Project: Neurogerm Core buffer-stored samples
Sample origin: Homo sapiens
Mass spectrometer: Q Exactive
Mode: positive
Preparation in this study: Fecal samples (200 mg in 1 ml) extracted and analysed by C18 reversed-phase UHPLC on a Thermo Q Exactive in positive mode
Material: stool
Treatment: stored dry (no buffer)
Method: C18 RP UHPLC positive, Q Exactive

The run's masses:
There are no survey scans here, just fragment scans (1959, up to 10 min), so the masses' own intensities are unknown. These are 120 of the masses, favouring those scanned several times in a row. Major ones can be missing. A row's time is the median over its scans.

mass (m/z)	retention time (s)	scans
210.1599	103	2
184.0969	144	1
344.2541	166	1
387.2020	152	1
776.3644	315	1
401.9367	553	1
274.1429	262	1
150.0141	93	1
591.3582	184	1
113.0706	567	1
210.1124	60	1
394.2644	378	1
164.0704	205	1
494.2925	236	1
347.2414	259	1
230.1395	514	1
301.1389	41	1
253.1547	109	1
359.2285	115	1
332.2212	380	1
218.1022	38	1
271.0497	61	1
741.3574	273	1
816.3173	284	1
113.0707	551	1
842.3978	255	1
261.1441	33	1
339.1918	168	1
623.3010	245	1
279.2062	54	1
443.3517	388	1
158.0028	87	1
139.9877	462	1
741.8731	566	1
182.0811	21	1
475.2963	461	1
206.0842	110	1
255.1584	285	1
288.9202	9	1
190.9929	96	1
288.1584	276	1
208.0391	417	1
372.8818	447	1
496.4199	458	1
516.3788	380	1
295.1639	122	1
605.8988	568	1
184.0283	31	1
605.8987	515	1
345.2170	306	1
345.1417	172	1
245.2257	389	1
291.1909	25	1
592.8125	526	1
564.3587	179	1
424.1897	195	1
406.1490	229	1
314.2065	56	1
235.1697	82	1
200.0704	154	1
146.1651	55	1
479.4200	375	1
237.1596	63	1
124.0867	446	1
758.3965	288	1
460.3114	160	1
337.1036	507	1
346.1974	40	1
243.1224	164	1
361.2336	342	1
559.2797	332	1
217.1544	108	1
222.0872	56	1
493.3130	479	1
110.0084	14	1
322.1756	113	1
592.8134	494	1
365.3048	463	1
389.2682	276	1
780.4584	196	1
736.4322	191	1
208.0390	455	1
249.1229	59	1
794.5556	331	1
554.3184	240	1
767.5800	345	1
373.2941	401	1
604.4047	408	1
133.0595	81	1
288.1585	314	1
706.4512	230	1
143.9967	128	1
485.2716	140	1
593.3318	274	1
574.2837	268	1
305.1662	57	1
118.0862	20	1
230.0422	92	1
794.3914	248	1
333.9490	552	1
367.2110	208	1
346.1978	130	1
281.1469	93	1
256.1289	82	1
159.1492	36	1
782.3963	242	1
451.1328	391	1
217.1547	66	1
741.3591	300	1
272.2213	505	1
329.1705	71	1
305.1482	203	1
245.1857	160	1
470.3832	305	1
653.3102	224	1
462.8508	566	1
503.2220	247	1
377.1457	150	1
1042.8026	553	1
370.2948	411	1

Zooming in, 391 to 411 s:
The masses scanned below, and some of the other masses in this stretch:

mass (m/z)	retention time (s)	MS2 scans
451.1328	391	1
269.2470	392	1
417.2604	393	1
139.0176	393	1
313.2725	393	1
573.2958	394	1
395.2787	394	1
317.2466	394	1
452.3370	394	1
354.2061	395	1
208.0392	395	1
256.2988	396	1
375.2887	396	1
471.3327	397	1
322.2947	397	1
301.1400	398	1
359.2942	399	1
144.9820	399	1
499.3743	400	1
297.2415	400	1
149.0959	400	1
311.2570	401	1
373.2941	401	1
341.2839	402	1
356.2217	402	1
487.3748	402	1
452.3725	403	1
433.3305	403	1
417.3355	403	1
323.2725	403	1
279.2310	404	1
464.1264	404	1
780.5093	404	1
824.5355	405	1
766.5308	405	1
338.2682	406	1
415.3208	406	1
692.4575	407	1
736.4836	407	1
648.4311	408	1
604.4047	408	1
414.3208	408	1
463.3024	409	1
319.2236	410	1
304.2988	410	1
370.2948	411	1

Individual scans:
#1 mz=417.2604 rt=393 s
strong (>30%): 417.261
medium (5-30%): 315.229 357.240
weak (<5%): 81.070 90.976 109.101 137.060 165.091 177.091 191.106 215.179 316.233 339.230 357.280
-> Ion C23H38NaO5+, likely [M+Na]+ of C23H38O5; structure open.
Assigned peaks:
  81.070 = C6H9+
  109.101 = C8H13+
  137.060 = C8H9O2+
  165.091 = C10H13O2+
  177.091 = C11H13O2+
  191.106 = C12H15O2+
  215.179 = C16H23+
  315.229 = C19H32NaO2+
  339.230 = C21H32NaO2+ (loss of C2H6O3)
  357.240 = C21H34NaO3+ (loss of C2H4O2)
  417.261 = precursor

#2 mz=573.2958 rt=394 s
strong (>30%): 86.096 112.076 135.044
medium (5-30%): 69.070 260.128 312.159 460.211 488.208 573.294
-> Ion C34H41N2O6+, likely [M+H]+ of C34H40N2O6; structure open. Class: Benzodioxoles.
Assigned peaks:
  69.070 = C5H9+
  86.096 = C5H12N+
  112.076 = C6H10NO+
  135.044 = C8H7O2+
  260.128 = C15H18NO3+
  312.159 = C19H22NO3+
  460.211 = C28H30NO5+
  488.208 = C29H30NO6+ (loss of C5H11N)
  573.294 = precursor

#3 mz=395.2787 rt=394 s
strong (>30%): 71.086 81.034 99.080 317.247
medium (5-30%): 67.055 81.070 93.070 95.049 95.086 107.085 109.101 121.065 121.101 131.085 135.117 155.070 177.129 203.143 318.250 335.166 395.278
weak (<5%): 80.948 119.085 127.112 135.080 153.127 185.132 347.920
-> Elutes with scan 1, and the two masses fit one molecule, C23H38O5, as [M+Na]+ there and [M+H]+ here. So this ion is probably C23H39O5+.
Assigned peaks:
  67.055 = C5H7+
  71.086 = C5H11+
  81.034 = C5H5O+
  81.070 = C6H9+
  93.070 = C7H9+
  95.049 = C6H7O+
  95.086 = C7H11+
  99.080 = C6H11O+
  107.085 = C8H11+
  109.101 = C8H13+
  119.085 = C9H11+
  121.065 = C8H9O+
  121.101 = C9H13+
  127.112 = C8H15O+
  131.085 = C10H11+
  135.080 = C9H11O+
  135.117 = C10H15+
  153.127 = C10H17O+
  155.070 = C8H11O3+
  185.132 = C14H17+
  203.143 = C14H19O+
  317.247 = C21H33O2+ (loss of C2H6O3)
  395.278 = precursor

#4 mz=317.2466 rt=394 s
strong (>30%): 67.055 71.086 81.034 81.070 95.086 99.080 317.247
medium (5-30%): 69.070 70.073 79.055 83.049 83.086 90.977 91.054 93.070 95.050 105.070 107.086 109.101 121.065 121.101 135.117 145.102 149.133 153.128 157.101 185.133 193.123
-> The ion is C21H33O2+.
Candidates for C21H32O2 [M+H]+, with the chance of each:
  CCCCCC(=O)C=CC=CCCCCCCCc1ccco1 (in silico) 11%
  something else 89%
Assigned peaks:
  67.055 = C5H7+
  69.070 = C5H9+
  71.086 = C5H11+
  79.055 = C6H7+
  81.034 = C5H5O+
  81.070 = C6H9+
  83.049 = C5H7O+
  83.086 = C6H11+
  91.054 = C7H7+
  93.070 = C7H9+
  95.050 = C6H7O+
  95.086 = C7H11+
  99.080 = C6H11O+
  105.070 = C8H9+
  107.086 = C8H11+
  109.101 = C8H13+
  121.065 = C8H9O+
  121.101 = C9H13+
  135.117 = C10H15+
  145.102 = C11H13+
  149.133 = C11H17+
  153.128 = C10H17O+
  157.101 = C12H13+
  185.133 = C14H17+
  193.123 = C12H17O2+
  317.247 = precursor

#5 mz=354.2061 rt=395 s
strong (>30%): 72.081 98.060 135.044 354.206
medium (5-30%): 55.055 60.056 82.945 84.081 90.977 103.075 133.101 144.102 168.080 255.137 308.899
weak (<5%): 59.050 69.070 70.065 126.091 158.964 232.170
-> The ion is C22H28NO3+. Class: Benzodioxoles.
Assigned peaks:
  55.055 = C4H7+
  59.050 = C3H7O+
  69.070 = C5H9+
  70.065 = C4H8N+
  72.081 = C4H10N+
  84.081 = C5H10N+
  98.060 = C5H8NO+
  103.075 = C5H11O2+
  126.091 = C7H12NO+
  133.101 = C10H13+
  135.044 = C8H7O2+
  144.102 = C7H14NO2+
  168.080 = C12H10N+
  232.170 = C15H22NO+
  255.137 = C17H19O2+ (loss of C5H9NO)
  354.206 = precursor

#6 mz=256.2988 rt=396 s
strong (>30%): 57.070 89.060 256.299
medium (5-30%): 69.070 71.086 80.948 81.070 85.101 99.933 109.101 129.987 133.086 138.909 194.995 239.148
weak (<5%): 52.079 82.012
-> The ion is C17H38N+.

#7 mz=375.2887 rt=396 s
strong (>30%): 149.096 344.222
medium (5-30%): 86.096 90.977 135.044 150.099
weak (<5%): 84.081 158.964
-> By mass alone: 149.096 C10H13O+, 86.096 C5H12N+.

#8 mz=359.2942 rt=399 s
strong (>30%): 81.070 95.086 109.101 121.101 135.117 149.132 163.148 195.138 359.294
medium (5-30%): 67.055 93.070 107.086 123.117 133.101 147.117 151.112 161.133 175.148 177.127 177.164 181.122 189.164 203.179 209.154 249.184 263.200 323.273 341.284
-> The ion is C24H39O2+.
Assigned peaks:
  67.055 = C5H7+
  81.070 = C6H9+
  93.070 = C7H9+
  95.086 = C7H11+
  107.086 = C8H11+
  109.101 = C8H13+
  121.101 = C9H13+
  123.117 = C9H15+
  133.101 = C10H13+
  135.117 = C10H15+
  147.117 = C11H15+
  149.132 = C11H17+
  151.112 = C10H15O+
  161.133 = C12H17+
  163.148 = C12H19+
  175.148 = C13H19+
  177.127 = C12H17O+
  177.164 = C13H21+
  181.122 = C11H17O2+
  189.164 = C14H21+
  195.138 = C12H19O2+
  203.179 = C15H23+
  209.154 = C13H21O2+
  249.184 = C16H25O2+
  263.200 = C17H27O2+ (loss of C7H12)
  323.273 = C24H35+ (loss of 2 H2O)
  341.284 = C24H37O+ (loss of H2O)
  359.294 = precursor

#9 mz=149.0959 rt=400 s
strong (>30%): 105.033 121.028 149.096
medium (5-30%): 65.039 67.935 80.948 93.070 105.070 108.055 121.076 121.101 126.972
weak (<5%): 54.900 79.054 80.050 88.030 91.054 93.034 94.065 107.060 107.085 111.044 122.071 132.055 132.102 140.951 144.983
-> The ion is C10H13O+. May be an in-source fragment.
Assigned peaks:
  65.039 = C5H5+ (loss of C5H8O)
  79.054 = C6H7+ (loss of C4H6O)
  91.054 = C7H7+ (loss of C3H6O)
  93.034 = C6H5O+ (loss of C4H8)
  93.070 = C7H9+ (loss of C3H4O)
  105.033 = C7H5O+ (loss of C3H8)
  105.070 = C8H9+ (loss of C2H4O)
  107.085 = C8H11+ (loss of C2H2O)
  121.101 = C9H13+ (loss of CO)
  149.096 = precursor

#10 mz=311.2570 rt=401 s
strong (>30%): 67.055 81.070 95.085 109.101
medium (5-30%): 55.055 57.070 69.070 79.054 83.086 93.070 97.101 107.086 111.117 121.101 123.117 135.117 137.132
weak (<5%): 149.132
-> The ion is C19H35O3+. Class: Fatty Acyls.
Assigned peaks:
  55.055 = C4H7+
  57.070 = C4H9+
  67.055 = C5H7+
  69.070 = C5H9+
  79.054 = C6H7+
  81.070 = C6H9+
  83.086 = C6H11+
  93.070 = C7H9+
  95.085 = C7H11+
  97.101 = C7H13+
  107.086 = C8H11+
  109.101 = C8H13+
  111.117 = C8H15+
  121.101 = C9H13+
  123.117 = C9H15+
  135.117 = C10H15+
  137.132 = C10H17+
  149.132 = C11H17+

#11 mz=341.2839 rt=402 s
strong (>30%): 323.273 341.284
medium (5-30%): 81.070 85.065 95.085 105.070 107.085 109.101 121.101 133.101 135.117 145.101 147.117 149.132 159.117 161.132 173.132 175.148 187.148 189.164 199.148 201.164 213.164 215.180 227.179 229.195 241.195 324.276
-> The ion is C24H37O+. Class: Steroids and steroid derivatives.
Assigned peaks:
  81.070 = C6H9+
  85.065 = C5H9O+
  95.085 = C7H11+
  105.070 = C8H9+
  107.085 = C8H11+
  109.101 = C8H13+
  121.101 = C9H13+
  133.101 = C10H13+
  135.117 = C10H15+
  145.101 = C11H13+
  147.117 = C11H15+
  149.132 = C11H17+
  159.117 = C12H15+
  161.132 = C12H17+
  173.132 = C13H17+
  175.148 = C13H19+
  187.148 = C14H19+
  189.164 = C14H21+
  199.148 = C15H19+
  201.164 = C15H21+
  213.164 = C16H21+
  215.180 = C16H23+
  227.179 = C17H23+
  229.195 = C17H25+
  241.195 = C18H25+
  323.273 = C24H35+ (loss of H2O)
  341.284 = precursor

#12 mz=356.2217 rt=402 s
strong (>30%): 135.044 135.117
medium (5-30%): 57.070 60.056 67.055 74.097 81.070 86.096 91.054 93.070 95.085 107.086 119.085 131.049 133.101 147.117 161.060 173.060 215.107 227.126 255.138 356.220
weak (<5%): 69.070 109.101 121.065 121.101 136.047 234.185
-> The ion is C22H30NO3+. Class: Benzodioxoles.
Assigned peaks:
  57.070 = C4H9+
  67.055 = C5H7+
  69.070 = C5H9+
  74.097 = C4H12N+
  81.070 = C6H9+
  86.096 = C5H12N+
  91.054 = C7H7+
  93.070 = C7H9+
  95.085 = C7H11+
  107.086 = C8H11+
  109.101 = C8H13+
  119.085 = C9H11+
  121.065 = C8H9O+
  121.101 = C9H13+
  131.049 = C9H7O+
  133.101 = C10H13+
  135.044 = C8H7O2+
  135.117 = C10H15+
  147.117 = C11H15+
  161.060 = C10H9O2+
  173.060 = C11H9O2+
  215.107 = C14H15O2+
  234.185 = C15H24NO+
  255.138 = C17H19O2+
  356.220 = precursor

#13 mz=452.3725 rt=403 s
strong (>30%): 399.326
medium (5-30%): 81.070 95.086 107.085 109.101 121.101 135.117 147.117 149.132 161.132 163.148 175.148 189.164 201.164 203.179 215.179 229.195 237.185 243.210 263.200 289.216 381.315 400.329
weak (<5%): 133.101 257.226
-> Level 3: related to the [M+NH4]+ ion of ChenoDeoxyCholic acid, CC(CCC(=O)O)C1CCC2C3C(O)CC4CC(O)CCC4(C)C3CCC12C, with +C3H6 (+42.0470 Da). Formula C27H46O4, [M+NH4]+. The link is tentative.
Assigned peaks:
  81.070 = C6H9+
  95.086 = C7H11+
  107.085 = C8H11+
  109.101 = C8H13+
  121.101 = C9H13+
  133.101 = C10H13+
  135.117 = C10H15+
  147.117 = C11H15+
  149.132 = C11H17+
  161.132 = C12H17+
  163.148 = C12H19+
  175.148 = C13H19+
  189.164 = C14H21+
  201.164 = C15H21+
  203.179 = C15H23+
  215.179 = C16H23+
  229.195 = C17H25+
  237.185 = C15H25O2+
  243.210 = C18H27+
  263.200 = C17H27O2+
  381.315 = C27H41O+
  399.326 = C27H43O2+ (loss of 2 H2O + NH3)

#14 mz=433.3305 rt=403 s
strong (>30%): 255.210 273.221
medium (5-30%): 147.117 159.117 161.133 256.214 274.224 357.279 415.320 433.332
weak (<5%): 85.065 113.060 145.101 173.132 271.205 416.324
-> Tentatively Barbourgenin, CC1C2C(CC3C4CCC5CC(O)CCC5(C)C4CCC32C)OC12CCC(CO)CO2 or a related isomer (C27H44O4, [M+H]+).
Assigned peaks:
  85.065 = C5H9O+
  113.060 = C6H9O2+
  145.101 = C11H13+
  147.117 = C11H15+
  159.117 = C12H15+
  161.133 = C12H17+
  173.132 = C13H17+
  255.210 = C19H27+
  271.205 = C19H27O+
  273.221 = C19H29O+
  357.279 = C24H37O2+ (loss of C3H8O2)
  415.320 = C27H43O3+ (loss of H2O)
  433.332 = precursor

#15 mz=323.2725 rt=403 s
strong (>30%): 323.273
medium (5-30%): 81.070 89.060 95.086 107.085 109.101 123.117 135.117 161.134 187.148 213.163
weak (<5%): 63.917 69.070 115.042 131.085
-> Best ion formula, uncertain: C24H35+.
Assigned peaks:
  69.070 = C5H9+
  81.070 = C6H9+
  95.086 = C7H11+
  107.085 = C8H11+
  109.101 = C8H13+
  123.117 = C9H15+
  131.085 = C10H11+
  135.117 = C10H15+
  187.148 = C14H19+
  213.163 = C16H21+
  323.273 = precursor

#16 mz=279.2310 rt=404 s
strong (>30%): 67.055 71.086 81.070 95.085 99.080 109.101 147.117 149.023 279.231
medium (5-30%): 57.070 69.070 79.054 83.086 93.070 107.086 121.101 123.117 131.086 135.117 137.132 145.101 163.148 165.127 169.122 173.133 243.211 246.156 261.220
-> The ion is C18H31O2+.
Assigned peaks:
  57.070 = C4H9+
  67.055 = C5H7+
  69.070 = C5H9+
  71.086 = C5H11+
  79.054 = C6H7+
  81.070 = C6H9+
  83.086 = C6H11+
  93.070 = C7H9+
  95.085 = C7H11+
  99.080 = C6H11O+
  107.086 = C8H11+
  109.101 = C8H13+
  121.101 = C9H13+
  123.117 = C9H15+
  131.086 = C10H11+
  135.117 = C10H15+
  137.132 = C10H17+
  145.101 = C11H13+
  147.117 = C11H15+
  163.148 = C12H19+
  165.127 = C11H17O+
  169.122 = C10H17O2+
  243.211 = C18H27+ (loss of 2 H2O)
  261.220 = C18H29O+ (loss of H2O)
  279.231 = precursor

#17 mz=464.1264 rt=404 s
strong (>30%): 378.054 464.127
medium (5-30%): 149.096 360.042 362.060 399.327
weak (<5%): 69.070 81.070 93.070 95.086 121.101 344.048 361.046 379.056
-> Tentatively COc1cc2c(cc1Cc1c(O)ccc(Cl)c1F)c(=O)c(C(=O)O)cn2C(CO)C(C)C or a related isomer (C23H23ClFNO6, [M+H]+). Class: Quinolines and derivatives.
Assigned peaks:
  69.070 = C5H9+
  81.070 = C6H9+
  93.070 = C7H9+
  95.086 = C7H11+
  121.101 = C9H13+
  360.042 = C18H12ClFNO4+
  362.060 = C18H14ClFNO4+
  378.054 = C18H14ClFNO5+ (loss of C5H10O)
  464.127 = precursor

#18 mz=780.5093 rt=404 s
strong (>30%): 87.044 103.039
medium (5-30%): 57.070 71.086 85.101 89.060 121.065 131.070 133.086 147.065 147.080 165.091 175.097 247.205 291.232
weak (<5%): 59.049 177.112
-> Ion C39H74NO14+, likely [M+NH4]+ of C39H70O14; structure open. Class: Phenol ethers.
Candidates for C39H70O14 [M+NH4]+, with the chance of each:
  CCCCCCCCCc1ccc(OCCOCCOCCOCCOCCOCCOCCOCCOCCOCCOCCOCC(=O)O)cc1 43%
  CCC(C)CCC(CC)c1ccc(OCCOCCOCCOCCOCCOCCOCCOCCOCCOCCOCCOCC(=O)O)cc1 6%
  something else 51%
Assigned peaks:
  57.070 = C4H9+
  59.049 = C3H7O+
  71.086 = C5H11+
  85.101 = C6H13+
  87.044 = C4H7O2+
  89.060 = C4H9O2+
  103.039 = C4H7O3+
  121.065 = C8H9O+
  131.070 = C6H11O3+
  133.086 = C6H13O3+
  147.065 = C6H11O4+
  147.080 = C10H11O+
  165.091 = C10H13O2+
  175.097 = C8H15O4+
  177.112 = C8H17O4+
  247.205 = C17H27O+
  291.232 = C19H31O2+

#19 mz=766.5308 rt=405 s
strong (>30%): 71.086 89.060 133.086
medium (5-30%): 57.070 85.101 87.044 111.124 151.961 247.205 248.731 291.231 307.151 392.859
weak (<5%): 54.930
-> Tentatively CCCCCCCCCc1ccc(OCCOCCOCCOCCOCCOCCOCCOCCOCCOCCOCCOCCO)cc1 or a related isomer (C39H72O13, [M+NH4]+). Class: Phenol ethers.
Candidates for C39H72O13 [M+NH4]+, with the chance of each:
  CCCCCCCCCc1ccc(OCCOCCOCCOCCOCCOCCOCCOCCOCCOCCOCCOCCO)cc1 34%
  CCCCCCC(C)(C)c1ccc(OCCOCCOCCOCCOCCOCCOCCOCCOCCOCCOCCOCCO)cc1 10%
  CCC(C)CCC(CC)c1ccc(OCCOCCOCCOCCOCCOCCOCCOCCOCCOCCOCCOCCO)cc1 6%
  CCCCC(CCCC)c1ccc(OCCOCCOCCOCCOCCOCCOCCOCCOCCOCCOCCOCCO)cc1 3%
  something else 47%
Assigned peaks:
  57.070 = C4H9+
  71.086 = C5H11+
  85.101 = C6H13+
  87.044 = C4H7O2+
  89.060 = C4H9O2+
  133.086 = C6H13O3+
  247.205 = C17H27O+
  291.231 = C19H31O2+

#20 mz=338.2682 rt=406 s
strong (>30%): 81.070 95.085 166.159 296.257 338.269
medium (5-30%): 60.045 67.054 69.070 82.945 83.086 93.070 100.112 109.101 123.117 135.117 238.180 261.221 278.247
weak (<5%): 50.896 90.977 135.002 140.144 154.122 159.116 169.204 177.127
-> The ion is C20H36NO3+.
Assigned peaks:
  60.045 = C2H6NO+
  67.054 = C5H7+
  69.070 = C5H9+
  81.070 = C6H9+
  83.086 = C6H11+
  93.070 = C7H9+
  95.085 = C7H11+
  100.112 = C6H14N+
  109.101 = C8H13+
  123.117 = C9H15+
  135.117 = C10H15+
  140.144 = C9H18N+
  154.122 = C9H16NO+
  166.159 = C11H20N+
  177.127 = C12H17O+
  238.180 = C14H24NO2+
  261.221 = C18H29O+ (loss of C2H7NO2)
  278.247 = C18H32NO+ (loss of C2H4O2)
  296.257 = C18H34NO2+ (loss of C2H2O)
  338.269 = precursor

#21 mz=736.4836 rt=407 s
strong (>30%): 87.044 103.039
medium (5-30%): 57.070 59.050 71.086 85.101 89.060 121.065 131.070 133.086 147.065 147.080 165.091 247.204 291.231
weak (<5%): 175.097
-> Ion C37H70NO13+, likely [M+NH4]+ of C37H66O13; structure open. Class: Phenol ethers.
Candidates for C37H66O13 [M+NH4]+, with the chance of each:
  CCCCCCCCCc1ccc(OCCOCCOCCOCCOCCOCCOCCOCCOCCOCCOCC(=O)O)cc1 45%
  CCC(C)CCC(CC)c1ccc(OCCOCCOCCOCCOCCOCCOCCOCCOCCOCCOCC(=O)O)cc1 7%
  something else 48%
Assigned peaks:
  57.070 = C4H9+
  59.050 = C3H7O+
  71.086 = C5H11+
  85.101 = C6H13+
  87.044 = C4H7O2+
  89.060 = C4H9O2+
  103.039 = C4H7O3+
  121.065 = C8H9O+
  131.070 = C6H11O3+
  133.086 = C6H13O3+
  147.065 = C6H11O4+
  147.080 = C10H11O+
  165.091 = C10H13O2+
  175.097 = C8H15O4+
  247.204 = C17H27O+
  291.231 = C19H31O2+

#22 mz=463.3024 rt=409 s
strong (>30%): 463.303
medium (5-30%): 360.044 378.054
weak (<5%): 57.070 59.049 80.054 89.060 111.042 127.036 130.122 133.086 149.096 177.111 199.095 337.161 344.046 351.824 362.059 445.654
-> The ion is C25H44NaO6+. Another ion of the same compound would help confirm this.

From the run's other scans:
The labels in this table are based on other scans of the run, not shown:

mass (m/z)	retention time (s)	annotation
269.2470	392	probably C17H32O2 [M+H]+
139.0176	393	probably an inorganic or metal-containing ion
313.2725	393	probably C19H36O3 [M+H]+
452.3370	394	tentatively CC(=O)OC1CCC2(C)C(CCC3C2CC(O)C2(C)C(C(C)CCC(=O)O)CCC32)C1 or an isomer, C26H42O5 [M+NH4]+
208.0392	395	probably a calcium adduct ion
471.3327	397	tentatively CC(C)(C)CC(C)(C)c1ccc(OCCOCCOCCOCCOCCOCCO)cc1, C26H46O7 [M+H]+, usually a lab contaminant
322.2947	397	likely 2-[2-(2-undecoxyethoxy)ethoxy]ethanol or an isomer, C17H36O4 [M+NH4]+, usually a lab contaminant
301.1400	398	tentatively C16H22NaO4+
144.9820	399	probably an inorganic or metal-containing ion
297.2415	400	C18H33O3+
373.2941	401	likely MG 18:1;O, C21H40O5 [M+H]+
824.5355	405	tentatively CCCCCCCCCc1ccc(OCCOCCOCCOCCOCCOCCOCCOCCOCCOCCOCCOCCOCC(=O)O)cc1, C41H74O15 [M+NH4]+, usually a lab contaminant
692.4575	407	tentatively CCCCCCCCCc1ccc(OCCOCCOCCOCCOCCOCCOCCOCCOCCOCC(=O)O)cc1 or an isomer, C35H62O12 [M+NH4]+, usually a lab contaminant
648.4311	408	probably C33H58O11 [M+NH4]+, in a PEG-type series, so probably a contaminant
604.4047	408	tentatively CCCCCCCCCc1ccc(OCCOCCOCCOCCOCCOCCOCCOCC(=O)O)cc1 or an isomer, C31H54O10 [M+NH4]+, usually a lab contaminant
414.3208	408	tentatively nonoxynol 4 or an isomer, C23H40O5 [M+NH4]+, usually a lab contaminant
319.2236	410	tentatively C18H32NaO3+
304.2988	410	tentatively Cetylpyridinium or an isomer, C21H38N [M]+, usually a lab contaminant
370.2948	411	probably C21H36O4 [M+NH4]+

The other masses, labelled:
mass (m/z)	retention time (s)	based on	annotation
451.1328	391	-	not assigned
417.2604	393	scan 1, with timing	probably [M+Na]+ of the molecule that gives 395.2787 (C23H38O5)
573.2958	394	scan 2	probably C34H40N2O6 [M+H]+
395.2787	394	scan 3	probably C23H38O5 [M+H]+
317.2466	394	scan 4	C21H33O2+
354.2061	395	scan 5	C22H28NO3+
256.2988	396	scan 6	probably C17H38N+
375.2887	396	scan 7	not assigned
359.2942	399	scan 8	C24H39O2+
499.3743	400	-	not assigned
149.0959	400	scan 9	C10H13O+
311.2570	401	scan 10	C19H35O3+
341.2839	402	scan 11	C24H37O+
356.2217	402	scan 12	C22H30NO3+
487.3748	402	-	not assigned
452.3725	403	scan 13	probably C27H46O4 [M+NH4]+
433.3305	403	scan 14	tentatively Barbourgenin or an isomer, C27H44O4 [M+H]+
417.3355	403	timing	probably [M+H-H2O]+ of the molecule that gives 452.3725 (C27H46O4)
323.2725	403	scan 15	tentatively C24H35+
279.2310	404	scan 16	C18H31O2+
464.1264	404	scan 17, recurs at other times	tentatively COc1cc2c(cc1Cc1c(O)ccc(Cl)c1F)c(=O)c(C(=O)O)cn2C(CO)C(C)C or an isomer, C23H23ClFNO6 [M+H]+ (perhaps background, or a peak's tail)
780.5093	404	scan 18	probably C39H70O14 [M+NH4]+, in a PEG-type series, so probably a contaminant
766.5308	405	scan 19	tentatively CCCCCCCCCc1ccc(OCCOCCOCCOCCOCCOCCOCCOCCOCCOCCOCCOCCO)cc1 or an isomer, C39H72O13 [M+NH4]+, usually a lab contaminant
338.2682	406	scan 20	C20H36NO3+
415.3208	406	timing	probably [M+H-H2O]+ of the molecule that gives 433.3305 (tentatively Barbourgenin or an isomer)
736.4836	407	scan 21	probably C37H66O13 [M+NH4]+, in a PEG-type series, so probably a contaminant
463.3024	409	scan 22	probably C25H44NaO6+

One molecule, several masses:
- At 394 s, 2 masses probably come from one molecule, C23H38O5: 395.2787 [M+H]+ and 417.2604 [M+Na]+.
- At 403 s, 2 masses probably come from one molecule, C27H46O4: 452.3725 [M+NH4]+ and 417.3355 [M+H-H2O]+.
- At 403 s, 2 masses probably come from one molecule, tentatively Barbourgenin or an isomer (C27H44O4): 433.3305 [M+H]+ and 415.3208 [M+H-H2O]+.